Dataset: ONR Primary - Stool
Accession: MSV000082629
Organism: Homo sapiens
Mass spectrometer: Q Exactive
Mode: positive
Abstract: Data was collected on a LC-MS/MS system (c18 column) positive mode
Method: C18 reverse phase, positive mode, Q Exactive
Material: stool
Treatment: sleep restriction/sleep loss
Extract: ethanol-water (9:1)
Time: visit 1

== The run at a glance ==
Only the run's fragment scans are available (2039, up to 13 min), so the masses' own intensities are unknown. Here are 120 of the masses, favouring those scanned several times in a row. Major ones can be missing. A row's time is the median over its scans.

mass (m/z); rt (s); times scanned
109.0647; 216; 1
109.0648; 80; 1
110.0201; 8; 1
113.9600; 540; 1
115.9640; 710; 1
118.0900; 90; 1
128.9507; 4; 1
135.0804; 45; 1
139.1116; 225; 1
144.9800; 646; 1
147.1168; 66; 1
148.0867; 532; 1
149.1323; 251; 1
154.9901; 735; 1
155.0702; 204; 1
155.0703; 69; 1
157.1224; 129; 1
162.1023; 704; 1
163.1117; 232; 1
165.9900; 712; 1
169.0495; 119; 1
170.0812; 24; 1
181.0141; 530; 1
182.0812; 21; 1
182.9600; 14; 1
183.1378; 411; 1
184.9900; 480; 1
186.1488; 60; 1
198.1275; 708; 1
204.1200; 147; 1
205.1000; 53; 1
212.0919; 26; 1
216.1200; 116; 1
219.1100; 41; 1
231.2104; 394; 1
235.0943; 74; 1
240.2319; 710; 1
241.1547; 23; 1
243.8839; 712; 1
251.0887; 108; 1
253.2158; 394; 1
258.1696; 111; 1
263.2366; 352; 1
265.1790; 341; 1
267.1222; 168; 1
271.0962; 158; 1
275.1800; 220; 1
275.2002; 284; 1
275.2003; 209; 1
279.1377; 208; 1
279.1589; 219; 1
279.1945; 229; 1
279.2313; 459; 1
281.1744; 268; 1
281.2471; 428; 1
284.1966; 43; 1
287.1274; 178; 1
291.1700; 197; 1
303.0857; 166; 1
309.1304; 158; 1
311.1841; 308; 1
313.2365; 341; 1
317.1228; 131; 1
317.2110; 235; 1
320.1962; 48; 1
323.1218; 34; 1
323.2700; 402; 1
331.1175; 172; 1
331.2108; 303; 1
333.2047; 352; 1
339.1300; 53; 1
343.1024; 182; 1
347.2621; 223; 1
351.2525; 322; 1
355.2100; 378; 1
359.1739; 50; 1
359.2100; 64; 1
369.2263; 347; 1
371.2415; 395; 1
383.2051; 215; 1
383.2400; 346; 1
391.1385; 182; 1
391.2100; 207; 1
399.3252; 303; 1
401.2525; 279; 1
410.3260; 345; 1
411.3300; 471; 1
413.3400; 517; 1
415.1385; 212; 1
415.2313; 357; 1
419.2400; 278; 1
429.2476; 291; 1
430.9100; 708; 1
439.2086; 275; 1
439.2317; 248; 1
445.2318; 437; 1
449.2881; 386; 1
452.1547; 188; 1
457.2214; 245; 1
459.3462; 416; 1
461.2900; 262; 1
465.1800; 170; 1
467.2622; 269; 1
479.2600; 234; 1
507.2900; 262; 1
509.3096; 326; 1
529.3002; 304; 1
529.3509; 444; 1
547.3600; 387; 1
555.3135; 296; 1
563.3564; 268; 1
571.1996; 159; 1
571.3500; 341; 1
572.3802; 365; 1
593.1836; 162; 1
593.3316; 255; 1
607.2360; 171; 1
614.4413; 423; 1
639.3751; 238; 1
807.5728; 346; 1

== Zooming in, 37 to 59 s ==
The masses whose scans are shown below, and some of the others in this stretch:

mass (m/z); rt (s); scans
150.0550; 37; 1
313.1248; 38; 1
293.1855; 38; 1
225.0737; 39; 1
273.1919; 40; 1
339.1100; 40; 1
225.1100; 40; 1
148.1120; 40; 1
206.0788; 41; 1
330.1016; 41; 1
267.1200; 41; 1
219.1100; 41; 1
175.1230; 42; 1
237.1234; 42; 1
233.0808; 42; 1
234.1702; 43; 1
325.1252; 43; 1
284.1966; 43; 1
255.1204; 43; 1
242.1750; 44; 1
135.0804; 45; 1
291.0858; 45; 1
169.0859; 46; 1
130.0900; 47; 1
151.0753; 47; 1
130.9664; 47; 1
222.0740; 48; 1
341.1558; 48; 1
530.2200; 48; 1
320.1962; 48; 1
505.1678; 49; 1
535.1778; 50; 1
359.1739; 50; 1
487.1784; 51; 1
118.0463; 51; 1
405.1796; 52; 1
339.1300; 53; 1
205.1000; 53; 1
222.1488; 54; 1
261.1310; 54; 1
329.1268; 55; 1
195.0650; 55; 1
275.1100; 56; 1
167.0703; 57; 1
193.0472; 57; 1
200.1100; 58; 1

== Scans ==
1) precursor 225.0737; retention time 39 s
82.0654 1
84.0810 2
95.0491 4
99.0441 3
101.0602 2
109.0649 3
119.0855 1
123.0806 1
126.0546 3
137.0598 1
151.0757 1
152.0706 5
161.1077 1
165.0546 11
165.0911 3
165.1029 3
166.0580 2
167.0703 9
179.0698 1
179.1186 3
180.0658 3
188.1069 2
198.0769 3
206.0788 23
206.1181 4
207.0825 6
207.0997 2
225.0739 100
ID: Tentative composition C9H14NaO5+. Another ion of the same compound would help confirm this.

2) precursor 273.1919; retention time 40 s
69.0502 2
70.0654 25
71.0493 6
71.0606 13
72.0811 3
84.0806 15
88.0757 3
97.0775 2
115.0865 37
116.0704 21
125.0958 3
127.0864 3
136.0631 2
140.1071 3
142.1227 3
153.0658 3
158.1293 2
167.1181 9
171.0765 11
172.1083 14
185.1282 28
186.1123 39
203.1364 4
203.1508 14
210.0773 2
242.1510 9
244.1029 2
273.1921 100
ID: C12H25N4O3+; most likely C12H24N4O3 as [M+H]+. No structure assigned.
Possible structures for C12H24N4O3 [M+H]+ (probability):
- CCCC(=O)NC(CCCNC(=NC)NC)C(=O)O, p=0.48
- other, p=0.52
Fragment ions:
- 70.0654: C4H8N+
- 71.0493: C4H7O+
- 71.0606: C3H7N2+
- 72.0811: C4H10N+
- 84.0806: C5H10N+ loss of C7H15N3O3
- 88.0757: C4H10NO+ loss of C8H15N3O2
- 115.0865: C5H11N2O+ loss of C7H14N2O2
- 116.0704: C5H10NO2+ loss of C7H15N3O
- 127.0864: C6H11N2O+ loss of C6H14N2O2
- 140.1071: C8H14NO+ loss of C4H11N3O2
- 142.1227: C8H16NO+ loss of C4H9N3O2
- 158.1293: C7H16N3O+ loss of C5H9NO2
- 167.1181: C9H15N2O+ loss of C3H10N2O2
- 171.0765: C7H11N2O3+ loss of C5H14N2
- 172.1083: C7H14N3O2+ loss of C5H11NO
- 185.1282: C9H17N2O2+ loss of C3H8N2O
- 186.1123: C9H16NO3+ loss of C3H9N3
- 203.1508: C8H19N4O2+ loss of C4H6O
- 242.1510: C11H20N3O3+ loss of CH5N
- 273.1921: C12H25N4O3+ (precursor)

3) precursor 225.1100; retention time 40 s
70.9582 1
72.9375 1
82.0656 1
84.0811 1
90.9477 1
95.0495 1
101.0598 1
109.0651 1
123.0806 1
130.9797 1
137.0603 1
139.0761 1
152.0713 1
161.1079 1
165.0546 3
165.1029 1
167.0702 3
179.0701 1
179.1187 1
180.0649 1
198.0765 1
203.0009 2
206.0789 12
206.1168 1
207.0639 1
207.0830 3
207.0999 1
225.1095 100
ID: Tentative composition C10H18NaO4+. This spectrum alone may not be enough to confirm it.

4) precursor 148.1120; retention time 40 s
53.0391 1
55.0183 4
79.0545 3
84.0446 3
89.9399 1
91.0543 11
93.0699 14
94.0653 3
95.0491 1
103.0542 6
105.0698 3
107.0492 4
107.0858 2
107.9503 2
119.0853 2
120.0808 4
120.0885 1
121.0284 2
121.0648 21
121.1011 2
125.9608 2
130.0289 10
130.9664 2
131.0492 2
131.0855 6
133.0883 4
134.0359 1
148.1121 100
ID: Tentative composition C10H14N+. Possibly formed in the source.
Fragment ions:
- 53.0391: C4H5+ loss of C6H9N
- 79.0545: C6H7+ loss of C4H7N
- 91.0543: C7H7+ loss of C3H7N
- 93.0699: C7H9+ loss of C3H5N
- 94.0653: C6H8N+ loss of C4H6
- 103.0542: C8H7+ loss of C2H7N
- 105.0698: C8H9+ loss of C2H5N
- 107.0858: C8H11+ loss of C2H3N
- 119.0853: C9H11+ loss of CH3N
- 120.0808: C8H10N+ loss of C2H4
- 131.0855: C10H11+ loss of NH3
- 148.1121: C10H14N+ (precursor)

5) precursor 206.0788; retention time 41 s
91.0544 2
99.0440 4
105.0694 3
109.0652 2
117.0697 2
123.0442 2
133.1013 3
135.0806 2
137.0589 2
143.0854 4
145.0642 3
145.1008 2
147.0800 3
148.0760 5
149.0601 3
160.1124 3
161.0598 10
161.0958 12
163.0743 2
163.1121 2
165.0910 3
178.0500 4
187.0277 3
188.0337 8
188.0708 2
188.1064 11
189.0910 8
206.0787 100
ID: Ion formula C9H13NNaO3+; adduct and structure open. Another ion of the same compound would help confirm this.

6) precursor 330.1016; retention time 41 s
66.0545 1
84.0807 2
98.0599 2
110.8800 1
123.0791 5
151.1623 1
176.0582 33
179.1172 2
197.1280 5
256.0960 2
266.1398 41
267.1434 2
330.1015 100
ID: Small ions: 98.0599 C5H8NO+. Formula: undetermined. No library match.

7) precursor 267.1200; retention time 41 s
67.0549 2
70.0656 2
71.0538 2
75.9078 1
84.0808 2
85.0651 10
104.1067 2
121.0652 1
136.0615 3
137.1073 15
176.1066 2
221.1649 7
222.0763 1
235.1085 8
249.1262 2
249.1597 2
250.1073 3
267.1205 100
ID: Small ions: 137.1073 C8H13N2+, 104.1067 C5H14NO+, 85.0651 C5H9O+, 84.0808 C5H10N+, 70.0656 C4H8N+, 67.0549 C5H7+. Formula: undetermined. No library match.

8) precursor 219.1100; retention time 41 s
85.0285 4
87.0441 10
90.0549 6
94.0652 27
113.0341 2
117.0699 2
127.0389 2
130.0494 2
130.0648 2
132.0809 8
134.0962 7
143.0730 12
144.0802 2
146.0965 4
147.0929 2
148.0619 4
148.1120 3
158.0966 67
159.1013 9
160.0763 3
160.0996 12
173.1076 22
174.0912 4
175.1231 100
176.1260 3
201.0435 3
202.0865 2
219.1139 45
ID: C12H15N2O2+; most likely C12H14N2O2 as [M+H]+. No structure assigned.
Fragment ions:
- 87.0441: C4H7O2+ loss of C8H8N2
- 90.0549: C3H8NO2+ loss of C9H7N
- 94.0652: C6H8N+ loss of C6H7NO2
- 132.0809: C9H10N+ loss of C3H5NO2
- 134.0962: C9H12N+ loss of C3H3NO2
- 143.0730: C10H9N+•
- 158.0966: C11H12N+ loss of CH3NO2
- 160.0996: C10H12N2+•
- 173.1076: C11H13N2+ loss of CH2O2
- 175.1231: C11H15N2+ loss of CO2
- 219.1139: C12H15N2O2+ (precursor)

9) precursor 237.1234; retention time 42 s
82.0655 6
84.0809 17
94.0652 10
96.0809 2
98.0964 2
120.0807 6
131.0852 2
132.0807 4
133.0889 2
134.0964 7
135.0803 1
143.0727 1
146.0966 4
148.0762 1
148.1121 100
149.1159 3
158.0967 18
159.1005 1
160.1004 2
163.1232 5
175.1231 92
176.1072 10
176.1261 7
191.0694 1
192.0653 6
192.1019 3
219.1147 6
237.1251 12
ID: Ion formula C12H17N2O3+; adduct and structure open.
Fragment ions:
- 82.0655: C5H8N+ loss of C7H9NO3
- 84.0809: C5H10N+ loss of C7H7NO3
- 94.0652: C6H8N+ loss of C6H9NO3
- 120.0807: C8H10N+ loss of C4H7NO3
- 134.0964: C9H12N+ loss of C3H5NO3
- 146.0966: C10H12N+ loss of C2H5NO3
- 148.1121: C10H14N+ loss of C2H3NO3
- 158.0967: C11H12N+ loss of CH5NO3
- 163.1232: C10H15N2+ loss of C2H2O3
- 175.1231: C11H15N2+ loss of CH2O3
- 176.1072: C11H14NO+ loss of CH3NO2
- 192.0653: C10H10NO3+ loss of C2H7N
- 237.1251: C12H17N2O3+ (precursor)

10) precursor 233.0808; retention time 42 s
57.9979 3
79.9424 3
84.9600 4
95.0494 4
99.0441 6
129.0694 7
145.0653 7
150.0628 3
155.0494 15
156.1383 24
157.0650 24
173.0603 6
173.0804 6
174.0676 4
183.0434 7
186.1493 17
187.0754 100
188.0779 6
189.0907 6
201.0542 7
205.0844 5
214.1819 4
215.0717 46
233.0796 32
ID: Ion formula C13H13O4+; adduct and structure open.
Possible structures for C13H12O4 [M+H]+ (probability):
- COc1cc2c(cc1O)C1=CC(=O)OC1CC2, p=0.19
- methyl 4-[(2R)-6-oxo-2,3-dihydropyran-2-yl]benzoate, COC(=O)c1ccc(C2CC=CC(=O)O2)cc1, p=0.08
- 2-methoxy-3-(2-hydroxyethyl)-1,4-naphthoquinone, COC1=C(CCO)C(=O)c2ccccc2C1=O, p=0.06
- other, p=0.67
Fragment ions:
- 95.0494: C6H7O+ loss of C7H6O3
- 99.0441: C5H7O2+ loss of C8H6O2
- 129.0694: C10H9+ loss of C3H4O4
- 145.0653: C10H9O+ loss of C3H4O3
- 155.0494: C11H7O+ loss of C2H6O3
- 157.0650: C11H9O+ loss of C2H4O3
- 173.0603: C11H9O2+ loss of C2H4O2
- 183.0434: C12H7O2+
- 187.0754: C12H11O2+ loss of CH2O2
- 189.0907: C12H13O2+ loss of CO2
- 201.0542: C12H9O3+ loss of CH4O
- 233.0796: C13H13O4+ (precursor)

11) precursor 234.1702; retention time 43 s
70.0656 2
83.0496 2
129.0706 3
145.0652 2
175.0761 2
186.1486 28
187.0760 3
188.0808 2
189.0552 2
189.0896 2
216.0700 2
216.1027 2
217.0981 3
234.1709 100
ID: Small ions: 70.0656 C4H8N+. Ranked ion formulas (unconfirmed): C11H24NO4+ 0.26. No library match.

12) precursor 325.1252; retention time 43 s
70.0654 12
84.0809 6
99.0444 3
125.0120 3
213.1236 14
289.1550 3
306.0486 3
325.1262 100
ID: Small ions: 99.0444 C5H7O2+, 84.0809 C5H10N+, 70.0654 C4H8N+. Possible markers: 84.0809 (lysine or pipecolate immonium), 70.0654 (proline immonium). Formula: undetermined. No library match.

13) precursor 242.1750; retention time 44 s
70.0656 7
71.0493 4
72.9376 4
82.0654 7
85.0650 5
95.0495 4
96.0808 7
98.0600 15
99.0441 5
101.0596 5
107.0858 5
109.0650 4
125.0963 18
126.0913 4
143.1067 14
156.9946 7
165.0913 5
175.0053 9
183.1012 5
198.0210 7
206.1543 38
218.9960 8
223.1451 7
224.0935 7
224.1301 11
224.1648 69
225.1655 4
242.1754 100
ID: Ion formula C13H24NO3+; adduct and structure open.
Fragment ions:
- 70.0656: C4H8N+ loss of C9H16O3
- 71.0493: C4H7O+ loss of C9H17NO2
- 82.0654: C5H8N+ loss of C8H16O3
- 85.0650: C5H9O+ loss of C8H15NO2
- 95.0495: C6H7O+ loss of C7H17NO2
- 96.0808: C6H10N+ loss of C7H14O3
- 98.0600: C5H8NO+ loss of C8H16O2
- 99.0441: C5H7O2+ loss of C8H17NO
- 101.0596: C5H9O2+ loss of C8H15NO
- 107.0858: C8H11+ loss of C5H13NO3
- 109.0650: C7H9O+ loss of C6H15NO2
- 126.0913: C7H12NO+ loss of C6H12O2
- 143.1067: C8H15O2+ loss of C5H9NO
- 165.0913: C10H13O2+
- 183.1012: C10H15O3+ loss of C3H9N
- 206.1543: C13H20NO+ loss of 2 H2O
- 224.1648: C13H22NO2+ loss of H2O
- 242.1754: C13H24NO3+ (precursor)

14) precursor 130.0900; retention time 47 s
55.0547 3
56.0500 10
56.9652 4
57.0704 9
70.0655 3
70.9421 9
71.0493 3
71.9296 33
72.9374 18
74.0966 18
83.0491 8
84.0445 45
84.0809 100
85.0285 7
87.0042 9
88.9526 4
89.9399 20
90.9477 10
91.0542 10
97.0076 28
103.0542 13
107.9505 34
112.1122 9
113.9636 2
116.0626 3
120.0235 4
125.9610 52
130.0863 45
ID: Formula: undetermined. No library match.

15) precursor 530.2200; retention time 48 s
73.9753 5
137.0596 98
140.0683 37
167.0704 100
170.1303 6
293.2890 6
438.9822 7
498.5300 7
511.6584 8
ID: C24H36NO12+; most likely C24H32O12 as [M+NH4]+. No structure assigned.
Fragment ions:
- 137.0596: C8H9O2+
- 167.0704: C9H11O3+

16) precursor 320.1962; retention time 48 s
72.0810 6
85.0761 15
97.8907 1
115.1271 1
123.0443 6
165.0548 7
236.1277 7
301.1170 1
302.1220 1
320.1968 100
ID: Tentative composition C17H26N3O3+.
Fragment ions:
- 72.0810: C4H10N+
- 85.0761: C4H9N2+
- 123.0443: C7H7O2+ loss of C10H19N3O
- 165.0548: C9H9O3+ loss of C8H17N3
- 236.1277: C13H18NO3+ loss of C4H8N2
- 320.1968: C17H26N3O3+ (precursor)

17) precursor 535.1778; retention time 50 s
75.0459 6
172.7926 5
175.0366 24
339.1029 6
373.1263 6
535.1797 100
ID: Ion formula C24H32NaO12+; adduct and structure open.
Fragment ions:
- 175.0366: C8H8NaO3+
- 373.1263: C18H22NaO7+ loss of C6H10O5
- 535.1797: C24H32NaO12+ (precursor)

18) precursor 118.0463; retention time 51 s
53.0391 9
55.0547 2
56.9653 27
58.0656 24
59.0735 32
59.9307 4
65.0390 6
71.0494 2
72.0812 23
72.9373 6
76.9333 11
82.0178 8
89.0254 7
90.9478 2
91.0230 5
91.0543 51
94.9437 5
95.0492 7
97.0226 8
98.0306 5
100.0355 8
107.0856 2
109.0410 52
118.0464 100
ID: Losses from the precursor: H2O to 100.0355. Formula: undetermined. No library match.

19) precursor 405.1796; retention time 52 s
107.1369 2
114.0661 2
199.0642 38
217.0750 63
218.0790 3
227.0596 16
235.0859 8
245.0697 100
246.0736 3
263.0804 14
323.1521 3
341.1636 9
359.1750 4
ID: Ranked ion formulas (unconfirmed): C15H35O8P2+ 0.71; C16H29N4O6S+ 0.28. If right, neutral C15H34O8P2, [M+H]+. Under C15H35O8P2+: peaks explained: 341.1636 C14H31O5P2+, 263.0804 C7H21O6P2+, 245.0697 C7H19O5P2+, 235.0859 C6H21O5P2+, 227.0596 C7H17O4P2+, 217.0750 C6H19O4P2+, 199.0642 C6H17O3P2+. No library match.

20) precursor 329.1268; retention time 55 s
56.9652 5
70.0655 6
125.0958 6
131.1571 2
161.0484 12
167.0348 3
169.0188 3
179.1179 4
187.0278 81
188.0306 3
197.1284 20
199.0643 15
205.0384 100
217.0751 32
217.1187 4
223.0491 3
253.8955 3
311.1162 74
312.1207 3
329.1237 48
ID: Losses from the precursor: H2O to 311.1162. Small ions: 70.0655 C4H8N+. Ranked ion formulas (unconfirmed): C13H21N4O4S+ 0.12. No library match.

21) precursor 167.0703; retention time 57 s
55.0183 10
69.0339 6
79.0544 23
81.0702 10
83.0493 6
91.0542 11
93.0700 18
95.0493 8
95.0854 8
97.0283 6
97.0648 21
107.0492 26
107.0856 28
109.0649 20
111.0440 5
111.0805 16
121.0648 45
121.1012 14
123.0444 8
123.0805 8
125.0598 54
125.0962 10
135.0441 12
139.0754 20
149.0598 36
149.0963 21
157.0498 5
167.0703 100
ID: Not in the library, but it fragments like 2-(hydroxymethyl)benzoic acid (O=C(O)c1ccccc1CO) offset by +14.0157 = +CH2. Likely C9H10O3, observed as [M+H]+. The formula is firmer than the structure.
Fragment ions:
- 55.0183: C3H3O+ loss of C6H8O2
- 69.0339: C4H5O+ loss of C5H6O2
- 79.0544: C6H7+ loss of C3H4O3
- 81.0702: C6H9+ loss of C3H2O3
- 83.0493: C5H7O+ loss of C4H4O2
- 91.0542: C7H7+ loss of C2H4O3
- 93.0700: C7H9+ loss of C2H2O3
- 95.0493: C6H7O+ loss of C3H4O2
- 95.0854: C7H11+ loss of C2O3
- 97.0283: C5H5O2+ loss of C4H6O
- 97.0648: C6H9O+ loss of C3H2O2
- 107.0492: C7H7O+ loss of C2H4O2
- 109.0649: C7H9O+ loss of C2H2O2
- 111.0440: C6H7O2+ loss of C3H4O
- 111.0805: C7H11O+ loss of C2O2
- 121.0648: C8H9O+ loss of CH2O2
- 123.0444: C7H7O2+ loss of C2H4O
- 125.0598: C7H9O2+ loss of C2H2O
- 135.0441: C8H7O2+ loss of CH4O
- 139.0754: C8H11O2+ loss of CO
- 149.0598: C9H9O2+ loss of H2O
- 167.0703: C9H11O3+ (precursor)

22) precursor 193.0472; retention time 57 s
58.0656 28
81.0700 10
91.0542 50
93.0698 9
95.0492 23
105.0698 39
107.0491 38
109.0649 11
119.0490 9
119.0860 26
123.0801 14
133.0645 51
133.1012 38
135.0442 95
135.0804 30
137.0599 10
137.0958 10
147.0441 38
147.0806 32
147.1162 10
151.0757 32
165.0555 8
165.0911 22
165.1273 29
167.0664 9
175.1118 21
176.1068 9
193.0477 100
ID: Tentative composition C8H10NaO4+.

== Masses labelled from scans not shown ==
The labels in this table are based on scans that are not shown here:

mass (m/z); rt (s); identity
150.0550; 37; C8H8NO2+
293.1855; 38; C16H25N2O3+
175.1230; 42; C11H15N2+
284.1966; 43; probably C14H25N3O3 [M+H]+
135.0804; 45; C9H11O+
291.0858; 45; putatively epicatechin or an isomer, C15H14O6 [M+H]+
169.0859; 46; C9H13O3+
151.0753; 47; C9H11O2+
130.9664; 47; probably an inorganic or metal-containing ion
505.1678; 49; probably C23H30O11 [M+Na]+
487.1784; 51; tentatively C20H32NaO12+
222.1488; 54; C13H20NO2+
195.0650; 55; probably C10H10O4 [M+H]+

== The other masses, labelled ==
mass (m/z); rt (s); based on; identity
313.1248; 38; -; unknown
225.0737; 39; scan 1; tentatively C9H14NaO5+
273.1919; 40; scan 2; probably C12H24N4O3 [M+H]+
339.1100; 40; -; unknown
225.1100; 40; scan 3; tentatively C10H18NaO4+
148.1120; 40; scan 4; tentatively C10H14N+
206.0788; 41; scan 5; probably C9H13NNaO3+
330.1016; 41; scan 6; unknown
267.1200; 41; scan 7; unknown
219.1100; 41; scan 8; probably C12H14N2O2 [M+H]+
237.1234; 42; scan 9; C12H17N2O3+
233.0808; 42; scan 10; C13H13O4+
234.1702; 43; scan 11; unknown
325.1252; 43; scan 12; unknown
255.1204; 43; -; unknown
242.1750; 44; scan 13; C13H24NO3+
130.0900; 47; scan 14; unknown
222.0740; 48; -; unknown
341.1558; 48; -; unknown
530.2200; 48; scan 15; probably C24H32O12 [M+NH4]+
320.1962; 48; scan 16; tentatively C17H26N3O3+
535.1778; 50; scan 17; C24H32NaO12+
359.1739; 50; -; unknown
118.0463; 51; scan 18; unknown
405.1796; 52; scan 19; unknown
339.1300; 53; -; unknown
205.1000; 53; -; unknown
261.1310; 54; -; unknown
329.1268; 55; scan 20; unknown
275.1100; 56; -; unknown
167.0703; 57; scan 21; probably C9H10O3 [M+H]+
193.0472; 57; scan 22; tentatively C8H10NaO4+
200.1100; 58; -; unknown